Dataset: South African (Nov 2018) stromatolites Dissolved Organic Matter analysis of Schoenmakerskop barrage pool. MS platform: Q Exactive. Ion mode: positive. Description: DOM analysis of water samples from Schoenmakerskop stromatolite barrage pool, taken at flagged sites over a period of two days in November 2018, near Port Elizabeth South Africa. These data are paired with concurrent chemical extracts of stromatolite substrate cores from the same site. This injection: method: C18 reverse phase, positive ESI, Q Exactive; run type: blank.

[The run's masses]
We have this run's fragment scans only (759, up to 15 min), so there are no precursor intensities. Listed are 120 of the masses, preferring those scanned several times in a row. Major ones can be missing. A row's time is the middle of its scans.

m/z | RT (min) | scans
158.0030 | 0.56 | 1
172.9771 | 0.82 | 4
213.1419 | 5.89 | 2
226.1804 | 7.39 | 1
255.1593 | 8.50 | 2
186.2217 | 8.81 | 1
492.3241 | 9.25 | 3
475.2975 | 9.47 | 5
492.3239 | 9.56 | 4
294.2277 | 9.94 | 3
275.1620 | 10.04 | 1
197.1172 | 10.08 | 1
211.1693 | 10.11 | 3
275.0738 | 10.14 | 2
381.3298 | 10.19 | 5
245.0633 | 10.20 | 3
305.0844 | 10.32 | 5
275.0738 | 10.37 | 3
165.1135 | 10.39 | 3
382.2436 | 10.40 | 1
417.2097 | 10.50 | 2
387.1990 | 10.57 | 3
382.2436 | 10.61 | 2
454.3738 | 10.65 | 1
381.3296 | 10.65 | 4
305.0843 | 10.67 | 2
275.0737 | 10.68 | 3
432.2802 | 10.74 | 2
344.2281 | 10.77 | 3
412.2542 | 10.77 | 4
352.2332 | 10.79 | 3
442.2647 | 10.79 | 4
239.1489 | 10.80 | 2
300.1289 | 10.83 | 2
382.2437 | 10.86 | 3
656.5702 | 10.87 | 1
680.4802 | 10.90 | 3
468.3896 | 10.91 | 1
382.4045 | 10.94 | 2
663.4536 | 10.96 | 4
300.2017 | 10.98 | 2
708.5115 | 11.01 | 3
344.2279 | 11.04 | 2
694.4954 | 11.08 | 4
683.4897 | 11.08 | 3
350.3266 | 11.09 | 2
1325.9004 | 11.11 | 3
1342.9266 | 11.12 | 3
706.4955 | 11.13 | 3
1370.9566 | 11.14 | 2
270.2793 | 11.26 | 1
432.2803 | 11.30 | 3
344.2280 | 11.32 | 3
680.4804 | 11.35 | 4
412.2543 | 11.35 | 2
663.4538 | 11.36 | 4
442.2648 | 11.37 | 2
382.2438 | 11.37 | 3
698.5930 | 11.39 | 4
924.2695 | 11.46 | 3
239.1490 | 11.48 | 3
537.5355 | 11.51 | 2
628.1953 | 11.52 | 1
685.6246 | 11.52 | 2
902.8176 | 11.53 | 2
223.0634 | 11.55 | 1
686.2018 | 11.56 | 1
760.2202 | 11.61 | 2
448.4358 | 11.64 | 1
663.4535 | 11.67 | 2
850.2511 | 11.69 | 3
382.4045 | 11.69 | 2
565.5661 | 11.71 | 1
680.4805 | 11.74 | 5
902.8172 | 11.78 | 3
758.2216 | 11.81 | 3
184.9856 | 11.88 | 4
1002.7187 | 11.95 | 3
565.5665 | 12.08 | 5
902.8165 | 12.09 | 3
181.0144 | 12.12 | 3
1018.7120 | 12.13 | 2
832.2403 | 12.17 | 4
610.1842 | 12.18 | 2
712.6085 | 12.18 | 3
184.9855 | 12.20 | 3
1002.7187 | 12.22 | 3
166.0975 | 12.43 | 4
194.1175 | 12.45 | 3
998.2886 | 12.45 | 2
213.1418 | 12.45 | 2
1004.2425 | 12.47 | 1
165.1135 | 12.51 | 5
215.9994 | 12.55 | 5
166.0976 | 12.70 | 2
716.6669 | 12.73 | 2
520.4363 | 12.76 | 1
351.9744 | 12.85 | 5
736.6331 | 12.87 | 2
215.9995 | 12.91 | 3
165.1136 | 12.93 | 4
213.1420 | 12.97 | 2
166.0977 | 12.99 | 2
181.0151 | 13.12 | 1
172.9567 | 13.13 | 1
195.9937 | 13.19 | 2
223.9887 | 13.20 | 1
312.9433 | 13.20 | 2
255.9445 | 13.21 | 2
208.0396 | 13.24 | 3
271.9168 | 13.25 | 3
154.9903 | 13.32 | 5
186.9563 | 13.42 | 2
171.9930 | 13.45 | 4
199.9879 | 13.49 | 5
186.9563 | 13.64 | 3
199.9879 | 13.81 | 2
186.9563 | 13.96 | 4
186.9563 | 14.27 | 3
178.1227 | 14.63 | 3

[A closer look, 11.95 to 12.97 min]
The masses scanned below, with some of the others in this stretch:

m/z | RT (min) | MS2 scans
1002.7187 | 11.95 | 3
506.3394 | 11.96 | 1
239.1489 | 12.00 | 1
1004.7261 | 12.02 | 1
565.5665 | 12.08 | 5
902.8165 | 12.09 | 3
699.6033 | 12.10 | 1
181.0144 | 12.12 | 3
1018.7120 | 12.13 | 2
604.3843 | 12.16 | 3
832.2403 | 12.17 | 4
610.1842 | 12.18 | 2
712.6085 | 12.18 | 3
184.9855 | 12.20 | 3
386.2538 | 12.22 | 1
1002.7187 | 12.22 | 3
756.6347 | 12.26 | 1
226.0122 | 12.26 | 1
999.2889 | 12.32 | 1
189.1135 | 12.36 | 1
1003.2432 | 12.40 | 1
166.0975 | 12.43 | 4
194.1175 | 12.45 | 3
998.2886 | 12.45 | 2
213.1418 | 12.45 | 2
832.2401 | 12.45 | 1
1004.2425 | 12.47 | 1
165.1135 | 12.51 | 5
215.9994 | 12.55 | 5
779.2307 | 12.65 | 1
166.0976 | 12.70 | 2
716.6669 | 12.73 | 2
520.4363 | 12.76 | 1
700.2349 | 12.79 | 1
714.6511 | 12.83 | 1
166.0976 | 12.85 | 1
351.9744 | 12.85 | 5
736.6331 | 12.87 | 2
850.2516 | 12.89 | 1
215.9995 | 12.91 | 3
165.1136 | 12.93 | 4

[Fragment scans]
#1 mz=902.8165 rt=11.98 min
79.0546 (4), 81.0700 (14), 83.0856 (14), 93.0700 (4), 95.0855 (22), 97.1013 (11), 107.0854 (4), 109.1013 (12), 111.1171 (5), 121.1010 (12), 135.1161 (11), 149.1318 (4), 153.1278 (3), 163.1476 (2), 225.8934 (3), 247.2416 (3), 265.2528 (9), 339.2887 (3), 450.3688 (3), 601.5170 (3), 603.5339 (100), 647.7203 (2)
Lipid: TG 54:3 (C57H104O6, [M+NH4]+).
Fragment ions:
79.0546 = C6H7+
81.0700 = C6H9+
83.0856 = C6H11+
93.0700 = C7H9+
95.0855 = C7H11+
97.1013 = C7H13+
107.0854 = C8H11+
109.1013 = C8H13+
111.1171 = C8H15+
121.1010 = C9H13+
135.1161 = C10H15+
265.2528 = C18H33O+
603.5339 = C39H71O4+

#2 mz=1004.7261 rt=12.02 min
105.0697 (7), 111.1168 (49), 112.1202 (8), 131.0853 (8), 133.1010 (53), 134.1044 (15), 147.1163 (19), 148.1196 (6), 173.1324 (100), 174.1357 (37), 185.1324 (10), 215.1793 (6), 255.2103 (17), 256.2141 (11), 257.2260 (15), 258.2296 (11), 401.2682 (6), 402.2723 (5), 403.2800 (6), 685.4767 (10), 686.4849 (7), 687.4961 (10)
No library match. Formula: undetermined.

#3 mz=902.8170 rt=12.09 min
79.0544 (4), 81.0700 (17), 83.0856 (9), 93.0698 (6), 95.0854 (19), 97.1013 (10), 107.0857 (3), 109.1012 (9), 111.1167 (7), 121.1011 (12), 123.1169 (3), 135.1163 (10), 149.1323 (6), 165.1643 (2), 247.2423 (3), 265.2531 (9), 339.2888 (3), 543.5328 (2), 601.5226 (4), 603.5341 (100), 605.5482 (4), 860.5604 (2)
[M+NH4]+ of TG 54:3, C57H104O6 (rule-based lipid annotation).
Fragment ions:
79.0544 = C6H7+
81.0700 = C6H9+
83.0856 = C6H11+
93.0698 = C7H9+
95.0854 = C7H11+
97.1013 = C7H13+
109.1012 = C8H13+
111.1167 = C8H15+
121.1011 = C9H13+
135.1163 = C10H15+
149.1323 = C11H17+
265.2531 = C18H33O+
603.5341 = C39H71O4+

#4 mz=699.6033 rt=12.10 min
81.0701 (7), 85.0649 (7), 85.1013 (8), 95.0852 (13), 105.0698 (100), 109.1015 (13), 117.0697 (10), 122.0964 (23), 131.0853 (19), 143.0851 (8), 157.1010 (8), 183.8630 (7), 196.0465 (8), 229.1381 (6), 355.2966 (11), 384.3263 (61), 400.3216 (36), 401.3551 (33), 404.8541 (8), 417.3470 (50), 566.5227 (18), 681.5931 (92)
Ion formula probably C44H79N2O4+.
Possible structures for C44H78N2O4 [M+H]+ (probability):
CCCCCCC(O)CC=CCCCCCCCC(=O)NCc1cccc(CNC(=O)CCCCCCCCCCC(O)CCCCCC)c1 (in silico) (15%)
none of these (85%)
Fragment ions:
81.0701 = C6H9+
85.0649 = C5H9O+
85.1013 = C6H13+
95.0852 = C7H11+
105.0698 = C8H9+
109.1015 = C8H13+
117.0697 = C9H9+
122.0964 = C8H12N+
131.0853 = C10H11+
143.0851 = C11H11+
157.1010 = C12H13+
384.3263 = C26H42NO+
400.3216 = C26H42NO2+
417.3470 = C26H45N2O2+
681.5931 = C44H77N2O3+

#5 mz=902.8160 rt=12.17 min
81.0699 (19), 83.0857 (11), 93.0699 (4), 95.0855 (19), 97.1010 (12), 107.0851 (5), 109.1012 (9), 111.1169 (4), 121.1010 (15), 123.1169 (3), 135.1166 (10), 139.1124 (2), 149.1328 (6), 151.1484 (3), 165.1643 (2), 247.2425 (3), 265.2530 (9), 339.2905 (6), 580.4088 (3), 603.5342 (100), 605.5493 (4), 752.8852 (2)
triacylglycerol; TG 54:3; C57H104O6; [M+NH4]+.
Fragment ions:
81.0699 = C6H9+
83.0857 = C6H11+
95.0855 = C7H11+
97.1010 = C7H13+
107.0851 = C8H11+
109.1012 = C8H13+
111.1169 = C8H15+
121.1010 = C9H13+
135.1166 = C10H15+
149.1328 = C11H17+
265.2530 = C18H33O+
603.5342 = C39H71O4+

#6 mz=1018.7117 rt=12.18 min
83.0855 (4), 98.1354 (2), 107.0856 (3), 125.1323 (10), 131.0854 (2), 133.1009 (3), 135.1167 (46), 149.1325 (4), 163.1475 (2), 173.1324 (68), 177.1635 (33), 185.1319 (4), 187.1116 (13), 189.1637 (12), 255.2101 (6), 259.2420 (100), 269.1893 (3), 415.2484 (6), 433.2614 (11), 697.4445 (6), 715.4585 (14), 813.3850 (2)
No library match. Formula: undetermined.

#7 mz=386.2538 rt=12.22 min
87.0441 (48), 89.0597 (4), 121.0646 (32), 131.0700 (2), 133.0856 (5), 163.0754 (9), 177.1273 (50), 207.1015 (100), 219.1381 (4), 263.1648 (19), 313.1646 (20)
Composition C20H36NO6+; not identified further.
Fragment ions:
87.0441 = C4H7O2+
89.0597 = C4H9O2+
121.0646 = C8H9O+
133.0856 = C6H13O3+
163.0754 = C10H11O2+
177.1273 = C12H17O+
207.1015 = C12H15O3+
313.1646 = C16H25O6+

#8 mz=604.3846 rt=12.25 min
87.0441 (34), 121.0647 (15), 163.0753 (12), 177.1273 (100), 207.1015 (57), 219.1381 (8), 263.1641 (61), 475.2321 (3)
Composition C34H54NO8+; not identified further. Likely class: Benzene and substituted derivatives.
Fragment ions:
87.0441 = C4H7O2+
121.0647 = C8H9O+
163.0753 = C10H11O2+
177.1273 = C12H17O+
207.1015 = C12H15O3+
219.1381 = C14H19O2+
263.1641 = C16H23O3+

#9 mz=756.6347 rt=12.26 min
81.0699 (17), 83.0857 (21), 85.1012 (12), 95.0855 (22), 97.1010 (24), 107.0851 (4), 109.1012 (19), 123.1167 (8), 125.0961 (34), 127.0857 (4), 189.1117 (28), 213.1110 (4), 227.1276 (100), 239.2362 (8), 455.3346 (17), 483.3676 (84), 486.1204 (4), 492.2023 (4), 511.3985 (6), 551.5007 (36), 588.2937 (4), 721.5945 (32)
Ion formula probably C44H86NO8+.
Fragment ions:
81.0699 = C6H9+
83.0857 = C6H11+
85.1012 = C6H13+
95.0855 = C7H11+
97.1010 = C7H13+
107.0851 = C8H11+
109.1012 = C8H13+
123.1167 = C9H15+
125.0961 = C8H13O+
189.1117 = C9H17O4+
227.1276 = C12H19O4+
239.2362 = C16H31O+
483.3676 = C28H51O6+
511.3985 = C30H55O6+

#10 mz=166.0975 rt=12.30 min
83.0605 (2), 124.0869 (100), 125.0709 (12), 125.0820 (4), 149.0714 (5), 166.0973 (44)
Likely formula C8H11N3O ([M+H]+, ion C8H12N3O+).
Possible structures for C8H11N3O [M+H]+ (probability):
N-(2,5-dimethylpyrimidin-4-yl)acetamide, CC(=O)Nc1nc(C)ncc1C (in silico) (9%)
CC(=O)Nc1cnc(C)nc1C (in silico) (4%)
CC(=O)Nc1nc(C)cnc1C (in silico) (4%)
none of these (83%)
Fragment ions:
124.0869 = C6H10N3+
125.0709 = C6H9N2O+
149.0714 = C8H9N2O+
166.0973 = C8H12N3O+ (precursor)

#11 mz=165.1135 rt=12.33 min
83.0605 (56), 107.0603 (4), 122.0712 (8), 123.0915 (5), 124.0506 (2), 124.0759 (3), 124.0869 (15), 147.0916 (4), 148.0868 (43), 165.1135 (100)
Composition C8H13N4+; not identified further.
Fragment ions:
83.0605 = C4H7N2+
107.0603 = C6H7N2+
122.0712 = C6H8N3+
123.0915 = C7H11N2+
124.0869 = C6H10N3+
148.0868 = C8H10N3+
165.1135 = C8H13N4+ (precursor)

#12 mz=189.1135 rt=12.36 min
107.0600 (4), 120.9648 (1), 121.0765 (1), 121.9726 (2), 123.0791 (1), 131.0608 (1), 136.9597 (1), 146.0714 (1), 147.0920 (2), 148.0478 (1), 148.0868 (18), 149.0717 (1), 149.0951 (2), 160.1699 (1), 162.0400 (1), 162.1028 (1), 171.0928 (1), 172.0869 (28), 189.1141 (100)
Composition C10H13N4+; not identified further.
Fragment ions:
107.0600 = C6H7N2+
147.0920 = C9H11N2+
148.0868 = C8H10N3+
162.1028 = C9H12N3+
172.0869 = C10H10N3+
189.1141 = C10H13N4+ (precursor)

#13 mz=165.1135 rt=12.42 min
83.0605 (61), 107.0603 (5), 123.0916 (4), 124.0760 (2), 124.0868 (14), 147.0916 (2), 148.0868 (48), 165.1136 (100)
Composition C8H13N4+; not identified further.
Fragment ions:
83.0605 = C4H7N2+
107.0603 = C6H7N2+
123.0916 = C7H11N2+
124.0868 = C6H10N3+
148.0868 = C8H10N3+
165.1136 = C8H13N4+ (precursor)

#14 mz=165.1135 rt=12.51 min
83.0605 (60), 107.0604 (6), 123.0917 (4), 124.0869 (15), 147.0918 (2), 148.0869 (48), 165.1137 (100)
Composition C8H13N4+; not identified further.
Fragment ions:
83.0605 = C4H7N2+
107.0604 = C6H7N2+
123.0917 = C7H11N2+
124.0869 = C6H10N3+
148.0869 = C8H10N3+
165.1137 = C8H13N4+ (precursor)

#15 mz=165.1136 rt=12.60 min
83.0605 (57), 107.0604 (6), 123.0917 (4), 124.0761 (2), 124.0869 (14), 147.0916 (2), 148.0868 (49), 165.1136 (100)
Composition C8H13N4+; not identified further.
Fragment ions:
83.0605 = C4H7N2+
107.0604 = C6H7N2+
123.0917 = C7H11N2+
124.0869 = C6H10N3+
148.0868 = C8H10N3+
165.1136 = C8H13N4+ (precursor)

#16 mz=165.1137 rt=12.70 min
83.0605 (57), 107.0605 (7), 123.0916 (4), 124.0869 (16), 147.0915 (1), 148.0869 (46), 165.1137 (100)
Composition C8H13N4+; not identified further.
Fragment ions:
83.0605 = C4H7N2+
107.0605 = C6H7N2+
123.0916 = C7H11N2+
124.0869 = C6H10N3+
148.0869 = C8H10N3+
165.1137 = C8H13N4+ (precursor)

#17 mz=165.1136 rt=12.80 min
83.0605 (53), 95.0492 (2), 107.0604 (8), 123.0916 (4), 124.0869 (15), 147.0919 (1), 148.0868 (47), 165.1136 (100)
Composition C8H13N4+; not identified further.
Fragment ions:
83.0605 = C4H7N2+
107.0604 = C6H7N2+
123.0916 = C7H11N2+
124.0869 = C6H10N3+
148.0868 = C8H10N3+
165.1136 = C8H13N4+ (precursor)

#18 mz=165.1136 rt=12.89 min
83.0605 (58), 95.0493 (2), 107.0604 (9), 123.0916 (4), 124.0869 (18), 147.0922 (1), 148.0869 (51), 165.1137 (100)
Composition C8H13N4+; not identified further.
Fragment ions:
83.0605 = C4H7N2+
107.0604 = C6H7N2+
123.0916 = C7H11N2+
124.0869 = C6H10N3+
148.0869 = C8H10N3+
165.1137 = C8H13N4+ (precursor)

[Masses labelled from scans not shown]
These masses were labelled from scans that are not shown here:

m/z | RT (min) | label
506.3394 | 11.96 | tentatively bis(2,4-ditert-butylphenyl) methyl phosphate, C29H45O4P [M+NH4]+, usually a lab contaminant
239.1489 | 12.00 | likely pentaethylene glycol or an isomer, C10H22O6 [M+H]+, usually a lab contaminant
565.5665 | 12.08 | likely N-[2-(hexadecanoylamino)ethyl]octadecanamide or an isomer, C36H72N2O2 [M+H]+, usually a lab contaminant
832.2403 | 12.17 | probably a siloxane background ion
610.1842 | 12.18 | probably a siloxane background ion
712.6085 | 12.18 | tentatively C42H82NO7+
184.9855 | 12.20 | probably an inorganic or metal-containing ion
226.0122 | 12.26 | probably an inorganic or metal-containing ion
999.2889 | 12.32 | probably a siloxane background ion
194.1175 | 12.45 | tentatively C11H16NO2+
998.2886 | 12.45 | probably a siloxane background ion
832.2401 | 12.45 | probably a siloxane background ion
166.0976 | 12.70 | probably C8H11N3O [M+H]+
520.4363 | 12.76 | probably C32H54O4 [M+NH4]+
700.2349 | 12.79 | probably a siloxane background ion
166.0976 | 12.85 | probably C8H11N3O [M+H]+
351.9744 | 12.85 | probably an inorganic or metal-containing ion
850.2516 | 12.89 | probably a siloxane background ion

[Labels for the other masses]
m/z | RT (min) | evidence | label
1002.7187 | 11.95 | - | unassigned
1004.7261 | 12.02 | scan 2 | unassigned
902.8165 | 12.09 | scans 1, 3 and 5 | TG 54:3, C57H104O6 [M+NH4]+
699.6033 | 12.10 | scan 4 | tentatively C44H79N2O4+
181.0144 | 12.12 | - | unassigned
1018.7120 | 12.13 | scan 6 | unassigned
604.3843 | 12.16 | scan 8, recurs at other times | C34H54NO8+ (perhaps background, or a peak's tail)
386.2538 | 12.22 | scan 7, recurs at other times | C20H36NO6+ (perhaps background, or a peak's tail)
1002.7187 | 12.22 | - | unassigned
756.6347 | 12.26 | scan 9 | tentatively C44H86NO8+
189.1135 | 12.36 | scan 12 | C10H13N4+
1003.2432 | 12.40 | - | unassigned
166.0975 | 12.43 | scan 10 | probably C8H11N3O [M+H]+
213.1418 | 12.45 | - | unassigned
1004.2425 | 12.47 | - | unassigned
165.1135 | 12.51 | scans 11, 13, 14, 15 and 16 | C8H13N4+
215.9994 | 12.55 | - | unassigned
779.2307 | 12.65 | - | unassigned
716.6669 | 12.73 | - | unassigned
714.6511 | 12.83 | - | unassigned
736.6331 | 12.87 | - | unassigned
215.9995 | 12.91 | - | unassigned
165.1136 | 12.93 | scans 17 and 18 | C8H13N4+